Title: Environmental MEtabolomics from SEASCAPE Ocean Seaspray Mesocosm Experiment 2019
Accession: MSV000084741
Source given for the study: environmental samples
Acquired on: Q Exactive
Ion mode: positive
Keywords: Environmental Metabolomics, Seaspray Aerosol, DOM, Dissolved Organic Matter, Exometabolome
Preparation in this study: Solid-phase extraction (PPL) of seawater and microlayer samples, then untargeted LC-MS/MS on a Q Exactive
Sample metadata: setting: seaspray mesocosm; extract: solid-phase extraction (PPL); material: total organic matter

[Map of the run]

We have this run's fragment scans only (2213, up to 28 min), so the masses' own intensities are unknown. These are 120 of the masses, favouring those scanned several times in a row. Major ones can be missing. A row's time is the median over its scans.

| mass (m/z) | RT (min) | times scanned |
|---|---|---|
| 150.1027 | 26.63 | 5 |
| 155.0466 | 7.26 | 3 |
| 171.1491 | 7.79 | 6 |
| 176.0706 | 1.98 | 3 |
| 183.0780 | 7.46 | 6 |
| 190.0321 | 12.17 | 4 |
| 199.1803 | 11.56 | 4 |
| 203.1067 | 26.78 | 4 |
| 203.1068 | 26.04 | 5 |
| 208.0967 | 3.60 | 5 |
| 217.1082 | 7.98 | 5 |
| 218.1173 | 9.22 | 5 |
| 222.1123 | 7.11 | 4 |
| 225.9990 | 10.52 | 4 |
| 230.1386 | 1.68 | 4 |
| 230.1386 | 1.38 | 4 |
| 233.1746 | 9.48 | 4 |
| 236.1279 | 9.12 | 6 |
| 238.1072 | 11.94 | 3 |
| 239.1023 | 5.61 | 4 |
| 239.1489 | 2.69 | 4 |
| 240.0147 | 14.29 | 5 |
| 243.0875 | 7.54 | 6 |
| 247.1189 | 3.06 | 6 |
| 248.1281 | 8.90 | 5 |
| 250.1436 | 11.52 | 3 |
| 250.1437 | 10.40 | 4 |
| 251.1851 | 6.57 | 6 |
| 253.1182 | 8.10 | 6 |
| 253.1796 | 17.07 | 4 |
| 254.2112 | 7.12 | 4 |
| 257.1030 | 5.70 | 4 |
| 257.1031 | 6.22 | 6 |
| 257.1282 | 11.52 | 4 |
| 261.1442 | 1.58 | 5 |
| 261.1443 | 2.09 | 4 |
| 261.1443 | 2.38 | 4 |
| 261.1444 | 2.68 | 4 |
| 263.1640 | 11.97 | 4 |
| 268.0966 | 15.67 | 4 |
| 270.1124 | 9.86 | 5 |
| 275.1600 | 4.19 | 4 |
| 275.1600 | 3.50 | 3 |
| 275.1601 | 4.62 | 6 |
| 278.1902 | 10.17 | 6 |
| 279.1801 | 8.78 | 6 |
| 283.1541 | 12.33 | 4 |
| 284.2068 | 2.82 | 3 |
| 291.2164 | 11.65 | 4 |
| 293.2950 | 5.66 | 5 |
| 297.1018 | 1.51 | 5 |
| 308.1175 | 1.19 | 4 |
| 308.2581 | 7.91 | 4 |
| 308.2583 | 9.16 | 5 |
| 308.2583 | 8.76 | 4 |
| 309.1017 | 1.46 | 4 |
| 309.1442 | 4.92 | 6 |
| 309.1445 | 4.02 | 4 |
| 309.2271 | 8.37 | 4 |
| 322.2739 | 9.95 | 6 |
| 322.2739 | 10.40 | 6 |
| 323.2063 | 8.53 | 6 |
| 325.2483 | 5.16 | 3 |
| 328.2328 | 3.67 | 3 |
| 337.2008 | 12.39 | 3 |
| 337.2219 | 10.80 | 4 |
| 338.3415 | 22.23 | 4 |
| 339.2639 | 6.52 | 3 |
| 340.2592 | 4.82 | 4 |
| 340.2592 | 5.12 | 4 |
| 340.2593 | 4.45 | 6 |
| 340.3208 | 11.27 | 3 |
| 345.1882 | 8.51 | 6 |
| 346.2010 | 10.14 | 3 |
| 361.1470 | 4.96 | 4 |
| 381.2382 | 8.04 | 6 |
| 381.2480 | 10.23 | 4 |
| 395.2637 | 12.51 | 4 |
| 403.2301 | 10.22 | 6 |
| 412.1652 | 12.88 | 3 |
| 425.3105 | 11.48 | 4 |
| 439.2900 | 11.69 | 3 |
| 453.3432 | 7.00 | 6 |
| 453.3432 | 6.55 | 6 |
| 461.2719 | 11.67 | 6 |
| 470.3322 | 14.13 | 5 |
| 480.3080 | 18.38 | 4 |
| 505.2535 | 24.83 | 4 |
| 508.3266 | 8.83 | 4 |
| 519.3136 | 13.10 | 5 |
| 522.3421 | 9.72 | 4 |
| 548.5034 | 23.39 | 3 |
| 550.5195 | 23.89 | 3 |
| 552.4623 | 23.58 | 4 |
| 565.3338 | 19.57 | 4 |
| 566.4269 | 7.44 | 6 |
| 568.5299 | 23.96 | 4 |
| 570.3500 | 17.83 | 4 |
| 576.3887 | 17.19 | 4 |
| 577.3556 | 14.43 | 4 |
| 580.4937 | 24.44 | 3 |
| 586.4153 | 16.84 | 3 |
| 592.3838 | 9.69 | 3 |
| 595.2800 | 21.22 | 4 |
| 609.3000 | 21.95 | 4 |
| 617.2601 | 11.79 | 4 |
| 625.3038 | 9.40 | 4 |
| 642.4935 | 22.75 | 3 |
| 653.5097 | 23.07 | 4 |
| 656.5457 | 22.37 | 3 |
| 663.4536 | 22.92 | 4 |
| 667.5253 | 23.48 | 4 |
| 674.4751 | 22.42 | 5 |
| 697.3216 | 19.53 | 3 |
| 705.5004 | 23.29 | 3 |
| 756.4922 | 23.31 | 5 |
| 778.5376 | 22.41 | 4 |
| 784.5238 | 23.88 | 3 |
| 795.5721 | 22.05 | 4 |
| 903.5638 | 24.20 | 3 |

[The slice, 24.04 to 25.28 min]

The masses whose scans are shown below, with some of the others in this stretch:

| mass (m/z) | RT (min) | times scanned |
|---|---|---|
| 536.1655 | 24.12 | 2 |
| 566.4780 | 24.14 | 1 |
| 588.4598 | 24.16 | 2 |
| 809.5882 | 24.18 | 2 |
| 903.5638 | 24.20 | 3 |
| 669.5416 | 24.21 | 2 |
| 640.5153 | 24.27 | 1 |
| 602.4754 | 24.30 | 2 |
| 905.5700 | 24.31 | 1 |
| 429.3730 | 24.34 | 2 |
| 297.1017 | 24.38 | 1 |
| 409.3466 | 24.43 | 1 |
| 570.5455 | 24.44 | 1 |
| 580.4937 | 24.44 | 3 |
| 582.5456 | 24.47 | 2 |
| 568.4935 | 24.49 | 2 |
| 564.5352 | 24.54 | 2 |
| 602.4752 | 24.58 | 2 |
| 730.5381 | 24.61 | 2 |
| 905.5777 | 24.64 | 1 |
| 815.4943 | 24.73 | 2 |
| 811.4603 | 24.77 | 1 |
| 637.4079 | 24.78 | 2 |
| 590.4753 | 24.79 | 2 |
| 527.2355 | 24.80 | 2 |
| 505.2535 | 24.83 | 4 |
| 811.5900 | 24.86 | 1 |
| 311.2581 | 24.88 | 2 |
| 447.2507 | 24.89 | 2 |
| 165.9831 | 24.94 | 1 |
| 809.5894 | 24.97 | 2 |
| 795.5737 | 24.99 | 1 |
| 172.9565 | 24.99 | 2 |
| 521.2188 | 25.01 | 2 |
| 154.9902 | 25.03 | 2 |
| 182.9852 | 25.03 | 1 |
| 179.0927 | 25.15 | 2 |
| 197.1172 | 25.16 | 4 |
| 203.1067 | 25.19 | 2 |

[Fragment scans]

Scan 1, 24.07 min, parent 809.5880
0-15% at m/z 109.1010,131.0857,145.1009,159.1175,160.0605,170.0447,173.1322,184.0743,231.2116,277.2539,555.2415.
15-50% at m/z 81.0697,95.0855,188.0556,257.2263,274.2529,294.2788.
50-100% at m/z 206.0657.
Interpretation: Small ions: 173.1322 C13H17+, 170.0447 C7H8NO4+, 160.0605 C6H10NO4+, 145.1009 C11H13+, 131.0857 C10H11+, 109.1010 C8H13+, 95.0855 C7H11+, 81.0697 C6H9+. No formula scored well. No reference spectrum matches.

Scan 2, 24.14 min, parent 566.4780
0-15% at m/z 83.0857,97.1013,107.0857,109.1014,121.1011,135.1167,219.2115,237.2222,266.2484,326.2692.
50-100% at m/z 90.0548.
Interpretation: C34H64NO5+; most likely C34H63NO5 as [M+H]+. No structure assigned. Confidence 0.96. Likely class: Carboxylic acids and derivatives.
Annotated peaks: 83.0857 C6H11+; 90.0548 C3H8NO2+; 97.1013 C7H13+; 107.0857 C8H11+; 109.1014 C8H13+; 121.1011 C9H13+; 135.1167 C10H15+; 219.2115 C16H27+; 266.2484 C17H32NO+; 326.2692 C19H36NO3+
Chance of each structure for C34H63NO5 [M+H]+: COC(=O)CNC(=O)CC(CCCCCCCCCCC(C)C)OC(=O)CCC=CCCCCCCCC(C)C (in silico) 14%; something else 86%

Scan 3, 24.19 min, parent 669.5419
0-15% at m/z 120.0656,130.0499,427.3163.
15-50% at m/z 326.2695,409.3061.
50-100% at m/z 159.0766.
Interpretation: C38H73N2O7+; most likely C38H72N2O7 as [M+H]+. No structure assigned. Confidence 0.99. Likely class: Carboxylic acids and derivatives.
Annotated peaks: 120.0656 C4H10NO3+; 130.0499 C5H8NO3+; 159.0766 C6H11N2O3+; 326.2695 C19H36NO3+; 409.3061 C23H41N2O4+; 427.3163 C23H43N2O5+

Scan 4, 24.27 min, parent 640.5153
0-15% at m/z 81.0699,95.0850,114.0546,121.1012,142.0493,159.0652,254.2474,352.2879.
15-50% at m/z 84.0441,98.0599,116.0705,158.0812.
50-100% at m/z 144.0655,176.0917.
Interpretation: C37H70NO7+; most likely C37H69NO7 as [M+H]+. No structure assigned. Confidence 0.78.
Annotated peaks: 81.0699 C6H9+; 84.0441 C4H6NO+; 95.0850 C7H11+; 98.0599 C5H8NO+; 114.0546 C5H8NO2+; 116.0705 C5H10NO2+; 121.1012 C9H13+; 142.0493 C6H8NO3+; 144.0655 C6H10NO3+; 158.0812 C7H12NO3+; 159.0652 C7H11O4+; 176.0917 C7H14NO4+; 254.2474 C16H32NO+

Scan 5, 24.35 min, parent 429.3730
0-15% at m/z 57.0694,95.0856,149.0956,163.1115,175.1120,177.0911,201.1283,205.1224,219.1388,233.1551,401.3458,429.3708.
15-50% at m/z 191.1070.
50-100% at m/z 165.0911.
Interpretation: Composition C29H49O2+; not identified further. Confidence 0.98. Likely class: Prenol lipids.
Annotated peaks: 57.0694 C4H9+; 95.0856 C7H11+; 149.0956 C10H13O+; 163.1115 C11H15O+; 165.0911 C10H13O2+; 175.1120 C12H15O+; 177.0911 C11H13O2+; 191.1070 C12H15O2+; 201.1283 C14H17O+; 205.1224 C13H17O2+; 219.1388 C14H19O2+; 429.3708 C29H49O2+ (precursor)
Chance of each structure for C29H48O2 [M+H]+: Cc1c(C)c2c(c(C)c1O)CCC(C)(C=CCC(C)CCCC(C)CCCC(C)C)O2 26%; something else 74%

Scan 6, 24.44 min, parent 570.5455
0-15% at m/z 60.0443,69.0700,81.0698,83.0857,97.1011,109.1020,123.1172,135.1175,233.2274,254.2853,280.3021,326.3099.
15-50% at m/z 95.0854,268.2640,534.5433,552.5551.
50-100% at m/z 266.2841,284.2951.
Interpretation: A weak lead: Cer 35:0;O3, C35H71NO4, [M+H]+. Confidence 0.52.
Annotated peaks: 60.0443 C2H6NO+; 69.0700 C5H9+; 81.0698 C6H9+; 83.0857 C6H11+; 95.0854 C7H11+; 97.1011 C7H13+; 109.1020 C8H13+; 123.1172 C9H15+; 135.1175 C10H15+; 266.2841 C18H36N+; 268.2640 C17H34NO+; 284.2951 C18H38NO+

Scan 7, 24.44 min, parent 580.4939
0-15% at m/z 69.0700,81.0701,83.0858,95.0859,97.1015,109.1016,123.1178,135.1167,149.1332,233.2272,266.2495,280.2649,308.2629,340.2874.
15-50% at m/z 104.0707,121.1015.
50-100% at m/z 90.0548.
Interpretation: C35H66NO5+; most likely C35H65NO5 as [M+H]+. No structure assigned. Confidence 0.94. Likely class: Carboxylic acids and derivatives.
Annotated peaks: 69.0700 C5H9+; 81.0701 C6H9+; 83.0858 C6H11+; 90.0548 C3H8NO2+; 95.0859 C7H11+; 97.1015 C7H13+; 104.0707 C4H10NO2+; 109.1016 C8H13+; 121.1015 C9H13+; 123.1178 C9H15+; 135.1167 C10H15+; 149.1332 C11H17+; 233.2272 C17H29+
Chance of each structure for C35H65NO5 [M+H]+: COC(=O)CNC(=O)CC(CCCCCCCCCCCC(C)C)OC(=O)CCC=CCCCCCCCC(C)C 46%; something else 54%

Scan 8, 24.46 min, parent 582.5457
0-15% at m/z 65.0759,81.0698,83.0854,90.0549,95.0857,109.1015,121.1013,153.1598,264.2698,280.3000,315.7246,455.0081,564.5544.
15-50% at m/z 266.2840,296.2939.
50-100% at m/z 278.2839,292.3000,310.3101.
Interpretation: C36H72NO4+; most likely C36H71NO4 as [M+H]+. No structure assigned. Confidence 0.97.
Annotated peaks: 81.0698 C6H9+; 83.0854 C6H11+; 90.0549 C3H8NO2+; 95.0857 C7H11+; 109.1015 C8H13+; 121.1013 C9H13+; 266.2840 C18H36N+; 278.2839 C19H36N+; 280.3000 C19H38N+; 292.3000 C20H38N+; 296.2939 C19H38NO+; 310.3101 C20H40NO+

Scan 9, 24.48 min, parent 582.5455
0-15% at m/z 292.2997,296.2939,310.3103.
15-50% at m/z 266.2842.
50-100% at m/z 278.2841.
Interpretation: Composition C36H72NO4+; not identified further. Confidence 1.00.
Annotated peaks: 266.2842 C18H36N+; 278.2841 C19H36N+; 292.2997 C20H38N+; 296.2939 C19H38NO+; 310.3103 C20H40NO+

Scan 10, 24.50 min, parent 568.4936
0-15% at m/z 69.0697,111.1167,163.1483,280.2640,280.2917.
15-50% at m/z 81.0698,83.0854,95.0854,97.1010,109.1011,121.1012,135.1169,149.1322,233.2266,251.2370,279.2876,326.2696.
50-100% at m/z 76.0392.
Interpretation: Composition C34H66NO5+; not identified further. Confidence 1.00. Likely class: Carboxylic acids and derivatives.
Annotated peaks: 69.0697 C5H9+; 76.0392 C2H6NO2+; 81.0698 C6H9+; 83.0854 C6H11+; 95.0854 C7H11+; 97.1010 C7H13+; 109.1011 C8H13+; 111.1167 C8H15+; 121.1012 C9H13+; 135.1169 C10H15+; 149.1322 C11H17+; 163.1483 C12H19+; 233.2266 C17H29+; 251.2370 C17H31O+; 280.2640 C18H34NO+; 326.2696 C19H36NO3+

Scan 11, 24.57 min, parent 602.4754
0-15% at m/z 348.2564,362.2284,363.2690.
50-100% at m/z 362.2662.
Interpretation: C35H65NNaO5+; most likely C35H65NO5 as [M+Na]+. No structure assigned. Confidence 0.97. Likely class: Carboxylic acids and derivatives.
Annotated peaks: 362.2662 C20H37NNaO3+
Chance of each structure for C35H65NO5 [M+Na]+: 2-[9-[(Z)-pentadec-9-enoyl]oxyoctadecanoylamino]acetic acid, CCCCCC=CCCCCCCCC(=O)OC(CCCCCCCCC)CCCCCCCC(=O)NCC(=O)O 17%; COC(=O)CNC(=O)CC(CCCCCCCCCCCC(C)C)OC(=O)CCC=CCCCCCCCC(C)C 13%; CC(C)CCCCCCCC=CCCC(=O)OC(CCCCCCCCCCCCC(C)C)CC(=O)NCC(=O)O (in silico) 5%; something else 65%

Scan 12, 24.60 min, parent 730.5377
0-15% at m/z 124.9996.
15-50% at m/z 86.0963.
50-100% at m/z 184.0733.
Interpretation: Fragments are those of a phosphatidylcholine. Mass fits PC 32:2, C40H76NO8P, as [M+H]+.
Annotated peaks: 86.0963 C5H12N+; 124.9996 C2H6O4P+; 184.0733 C5H15NO4P+

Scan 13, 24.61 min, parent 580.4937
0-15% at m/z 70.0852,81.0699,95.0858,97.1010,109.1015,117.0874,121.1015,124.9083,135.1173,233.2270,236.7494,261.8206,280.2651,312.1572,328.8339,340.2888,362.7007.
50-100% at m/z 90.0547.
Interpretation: C35H66NO5+; most likely C35H65NO5 as [M+H]+. No structure assigned. Confidence 0.94. Likely class: Carboxylic acids and derivatives.
Annotated peaks: 81.0699 C6H9+; 90.0547 C3H8NO2+; 95.0858 C7H11+; 97.1010 C7H13+; 109.1015 C8H13+; 121.1015 C9H13+; 135.1173 C10H15+; 233.2270 C17H29+
Chance of each structure for C35H65NO5 [M+H]+: COC(=O)CNC(=O)CC(CCCCCCCCCCCC(C)C)OC(=O)CCC=CCCCCCCCC(C)C 46%; something else 54%

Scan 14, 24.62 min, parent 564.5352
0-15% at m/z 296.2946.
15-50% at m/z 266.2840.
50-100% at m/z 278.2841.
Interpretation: C36H70NO3+; most likely C36H69NO3 as [M+H]+. No structure assigned. Confidence 0.96. Likely class: Sphingolipids.
Annotated peaks: 266.2840 C18H36N+; 278.2841 C19H36N+; 296.2946 C19H38NO+

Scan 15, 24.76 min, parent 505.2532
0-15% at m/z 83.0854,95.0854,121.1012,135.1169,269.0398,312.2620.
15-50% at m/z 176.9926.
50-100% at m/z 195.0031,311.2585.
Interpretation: [M+Na]+ of LPG 16:1, C22H43O9P. Confidence 0.96.
Annotated peaks: 83.0854 C6H11+; 95.0854 C7H11+; 121.1012 C9H13+; 135.1169 C10H15+; 176.9926 C3H7NaO5P+; 195.0031 C3H9NaO6P+; 269.0398 C6H15NaO8P+; 311.2585 C19H35O3+ (loss of C3H8NaO6P)

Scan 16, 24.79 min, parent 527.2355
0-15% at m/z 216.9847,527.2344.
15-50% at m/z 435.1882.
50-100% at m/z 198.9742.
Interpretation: Elutes with scan 15, and the two masses fit one molecule, C22H43O9P, as [M+Na]+ there and [M+2Na-H]+ here. From this scan alone: Formula candidates: C26H36N2NaO8+ 0.19; C24H39N4O5S2+ 0.16. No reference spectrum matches.

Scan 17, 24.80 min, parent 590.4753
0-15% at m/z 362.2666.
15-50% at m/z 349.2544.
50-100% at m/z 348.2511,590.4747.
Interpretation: C34H65NNaO5+; most likely C34H65NO5 as [M+Na]+. No structure assigned. Confidence 0.99. Likely class: Carboxylic acids and derivatives.
Annotated peaks: 348.2511 C19H35NNaO3+; 362.2666 C20H37NNaO3+; 590.4747 C34H65NNaO5+ (precursor)

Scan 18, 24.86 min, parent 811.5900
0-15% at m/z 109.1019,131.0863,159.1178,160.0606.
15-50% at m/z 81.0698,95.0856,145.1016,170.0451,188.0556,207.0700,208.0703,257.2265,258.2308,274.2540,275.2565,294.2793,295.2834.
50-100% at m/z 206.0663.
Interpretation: Small ions: 170.0451 C7H8NO4+, 160.0606 C6H10NO4+, 145.1016 C11H13+, 95.0856 C7H11+, 81.0698 C6H9+. No formula scored well. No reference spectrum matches.

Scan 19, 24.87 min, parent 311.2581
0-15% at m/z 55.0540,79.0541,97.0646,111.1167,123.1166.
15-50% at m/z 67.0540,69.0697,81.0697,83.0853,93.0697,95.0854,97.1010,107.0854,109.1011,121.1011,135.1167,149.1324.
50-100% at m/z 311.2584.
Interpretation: Composition C19H35O3+; not identified further. Confidence 1.00. Likely class: Glycerolipids.
Annotated peaks: 55.0540 C4H7+; 67.0540 C5H7+; 69.0697 C5H9+; 79.0541 C6H7+; 81.0697 C6H9+; 83.0853 C6H11+; 93.0697 C7H9+; 95.0854 C7H11+; 97.0646 C6H9O+; 97.1010 C7H13+; 107.0854 C8H11+; 109.1011 C8H13+; 111.1167 C8H15+; 121.1011 C9H13+ (loss of C10H22O3); 123.1166 C9H15+ (loss of C10H20O3); 135.1167 C10H15+ (loss of C9H20O3); 149.1324 C11H17+ (loss of C8H18O3); 311.2584 C19H35O3+ (precursor)

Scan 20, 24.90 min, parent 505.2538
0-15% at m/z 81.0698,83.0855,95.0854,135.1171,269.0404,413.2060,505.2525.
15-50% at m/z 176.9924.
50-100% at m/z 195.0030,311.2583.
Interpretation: [M+Na]+ of LPG 16:1, C22H43O9P. Confidence 0.97.
Annotated peaks: 81.0698 C6H9+; 83.0855 C6H11+; 95.0854 C7H11+; 135.1171 C10H15+; 176.9924 C3H7NaO5P+; 195.0030 C3H9NaO6P+; 269.0404 C6H15NaO8P+; 311.2583 C19H35O3+ (loss of C3H8NaO6P); 413.2060 C19H35NaO6P+ (loss of C3H8O3); 505.2525 C22H43NaO9P+ (precursor)

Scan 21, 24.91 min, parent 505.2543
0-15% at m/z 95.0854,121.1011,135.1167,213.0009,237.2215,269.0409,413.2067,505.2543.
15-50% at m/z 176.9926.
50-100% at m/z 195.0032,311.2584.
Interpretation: [M+Na]+ of LPG 16:1, C22H43O9P. Confidence 0.97.
Annotated peaks: 95.0854 C7H11+; 121.1011 C9H13+; 135.1167 C10H15+; 176.9926 C3H7NaO5P+; 195.0032 C3H9NaO6P+; 237.2215 C16H29O+; 311.2584 C19H35O3+ (loss of C3H8NaO6P); 413.2067 C19H35NaO6P+ (loss of C3H8O3); 505.2543 C22H43NaO9P+ (precursor)

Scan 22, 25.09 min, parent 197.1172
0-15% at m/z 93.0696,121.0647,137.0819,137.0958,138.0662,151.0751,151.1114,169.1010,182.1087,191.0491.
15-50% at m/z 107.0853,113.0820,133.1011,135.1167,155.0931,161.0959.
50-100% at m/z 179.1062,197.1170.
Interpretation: [M+H]+ of C11H16O3; best candidate, uncertain: Loliolide, CC1(C)CC(O)CC2(C)OC(=O)C=C12. Confidence 0.60.
Annotated peaks: 93.0696 C7H9+ (loss of C4H8O3); 107.0853 C8H11+ (loss of C3H6O3); 121.0647 C8H9O+ (loss of C3H8O2); 133.1011 C10H13+ (loss of CH2O2 + H2O); 135.1167 C10H15+ (loss of CH2O3); 137.0958 C9H13O+ (loss of C2H4O2); 151.0751 C9H11O2+ (loss of C2H6O); 151.1114 C10H15O+ (loss of CH2O2); 161.0959 C11H13O+ (loss of 2 H2O); 179.1062 C11H15O2+ (loss of H2O); 197.1170 C11H17O3+ (precursor)
Chance of each structure for C11H16O3 [M+H]+: Loliolide, CC1(C)CC(O)CC2(C)OC(=O)C=C12 60%; something else 40%

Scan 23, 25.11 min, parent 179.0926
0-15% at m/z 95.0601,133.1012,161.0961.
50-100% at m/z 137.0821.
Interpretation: Ion formula probably C8H11N4O+. Confidence 0.82.
Annotated peaks: 95.0601 C5H7N2+ (loss of C3H4N2O); 137.0821 C6H9N4+ (loss of C2H2O)

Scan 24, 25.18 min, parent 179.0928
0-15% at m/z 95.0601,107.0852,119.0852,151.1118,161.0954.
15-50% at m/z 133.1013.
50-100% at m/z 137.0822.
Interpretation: Ion formula probably C8H11N4O+. Confidence 0.82.
Annotated peaks: 95.0601 C5H7N2+ (loss of C3H4N2O); 137.0822 C6H9N4+ (loss of C2H2O)

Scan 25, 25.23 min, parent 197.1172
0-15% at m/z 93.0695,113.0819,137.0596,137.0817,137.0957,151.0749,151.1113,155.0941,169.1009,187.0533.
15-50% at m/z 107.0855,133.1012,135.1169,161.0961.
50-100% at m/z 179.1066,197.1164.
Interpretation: Putatively Loliolide (C11H16O3, [M+H]+): CC1(C)CC(O)CC2(C)OC(=O)C=C12. Compound class: Organoheterocyclic compounds > Benzofurans.
Annotated peaks: 93.0695 C7H9+ (loss of C4H8O3); 107.0855 C8H11+ (loss of C3H6O3); 133.1012 C10H13+ (loss of CH2O2 + H2O); 135.1169 C10H15+ (loss of CH2O3); 137.0596 C8H9O2+ (loss of C3H8O); 137.0957 C9H13O+ (loss of C2H4O2); 151.0749 C9H11O2+ (loss of C2H6O); 151.1113 C10H15O+ (loss of CH2O2); 161.0961 C11H13O+ (loss of 2 H2O); 179.1066 C11H15O2+ (loss of H2O); 197.1164 C11H17O3+ (precursor)

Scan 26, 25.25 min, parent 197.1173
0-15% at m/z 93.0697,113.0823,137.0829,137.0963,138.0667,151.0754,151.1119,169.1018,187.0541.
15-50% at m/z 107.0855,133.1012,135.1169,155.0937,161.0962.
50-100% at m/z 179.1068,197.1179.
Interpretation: Tentative: Loliolide (C11H16O3, [M+H]+), CC1(C)CC(O)CC2(C)OC(=O)C=C12, or a close isomer. Class: Benzofurans.
Annotated peaks: 93.0697 C7H9+ (loss of C4H8O3); 107.0855 C8H11+ (loss of C3H6O3); 133.1012 C10H13+ (loss of CH2O2 + H2O); 135.1169 C10H15+ (loss of CH2O3); 137.0963 C9H13O+ (loss of C2H4O2); 151.0754 C9H11O2+ (loss of C2H6O); 151.1119 C10H15O+ (loss of CH2O2); 161.0962 C11H13O+ (loss of 2 H2O); 179.1068 C11H15O2+ (loss of H2O); 197.1179 C11H17O3+ (precursor)

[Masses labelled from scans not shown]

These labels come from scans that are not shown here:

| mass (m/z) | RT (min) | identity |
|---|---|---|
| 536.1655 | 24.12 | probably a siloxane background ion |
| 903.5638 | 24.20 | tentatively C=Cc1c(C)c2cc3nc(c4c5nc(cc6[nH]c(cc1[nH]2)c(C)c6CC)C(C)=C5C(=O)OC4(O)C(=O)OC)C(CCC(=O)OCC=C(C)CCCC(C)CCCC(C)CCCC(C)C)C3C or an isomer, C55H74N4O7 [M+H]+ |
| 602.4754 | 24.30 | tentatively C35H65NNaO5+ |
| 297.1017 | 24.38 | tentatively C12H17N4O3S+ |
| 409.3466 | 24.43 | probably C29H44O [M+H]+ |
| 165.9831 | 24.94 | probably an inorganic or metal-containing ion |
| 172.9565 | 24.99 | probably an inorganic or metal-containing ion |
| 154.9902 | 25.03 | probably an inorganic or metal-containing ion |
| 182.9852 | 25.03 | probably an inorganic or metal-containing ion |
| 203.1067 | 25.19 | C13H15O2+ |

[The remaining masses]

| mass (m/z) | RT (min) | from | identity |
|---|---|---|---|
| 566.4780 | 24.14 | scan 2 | probably C34H63NO5 [M+H]+ |
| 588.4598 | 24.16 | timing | probably [M+Na]+ of the molecule that gives 566.4780 (C34H63NO5) |
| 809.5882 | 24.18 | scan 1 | unassigned |
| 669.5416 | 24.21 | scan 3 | probably C38H72N2O7 [M+H]+ |
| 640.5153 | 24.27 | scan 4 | probably C37H69NO7 [M+H]+ |
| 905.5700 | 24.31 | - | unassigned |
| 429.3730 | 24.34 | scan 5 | C29H49O2+ |
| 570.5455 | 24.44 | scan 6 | tentatively Cer 35:0;O3, C35H71NO4 [M+H]+ |
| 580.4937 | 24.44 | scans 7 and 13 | probably C35H65NO5 [M+H]+ |
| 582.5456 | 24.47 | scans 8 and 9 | probably C36H71NO4 [M+H]+ |
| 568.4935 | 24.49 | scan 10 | C34H66NO5+ |
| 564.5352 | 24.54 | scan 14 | probably C36H69NO3 [M+H]+ |
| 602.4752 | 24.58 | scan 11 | probably C35H65NO5 [M+Na]+ |
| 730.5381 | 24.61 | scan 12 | PC 32:2, C40H76NO8P [M+H]+ |
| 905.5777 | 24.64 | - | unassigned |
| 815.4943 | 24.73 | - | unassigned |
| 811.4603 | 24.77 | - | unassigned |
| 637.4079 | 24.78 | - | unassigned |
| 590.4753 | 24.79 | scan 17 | probably C34H65NO5 [M+Na]+ |
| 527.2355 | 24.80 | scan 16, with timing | probably [M+2Na-H]+ of the molecule that gives 505.2535 (LPG 16:1) |
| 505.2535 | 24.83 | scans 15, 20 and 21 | LPG 16:1, C22H43O9P [M+Na]+ |
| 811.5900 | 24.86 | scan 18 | unassigned |
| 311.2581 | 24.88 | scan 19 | C19H35O3+ |
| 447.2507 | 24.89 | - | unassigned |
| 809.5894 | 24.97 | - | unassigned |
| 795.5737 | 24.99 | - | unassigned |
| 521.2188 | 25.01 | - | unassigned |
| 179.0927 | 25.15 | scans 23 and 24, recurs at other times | tentatively C8H11N4O+ (perhaps background, or a peak's tail) |
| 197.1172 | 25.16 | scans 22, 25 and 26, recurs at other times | putatively Loliolide, C11H16O3 [M+H]+ (perhaps background, or a peak's tail) |

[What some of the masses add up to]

- At 24.14 min, 2 masses probably come from one molecule, C34H63NO5: 566.4780 [M+H]+ and 588.4598 [M+Na]+.
- At 24.83 min, 2 masses probably come from one molecule, LPG 16:1 (C22H43O9P): 505.2535 [M+Na]+ and 527.2355 [M+2Na-H]+.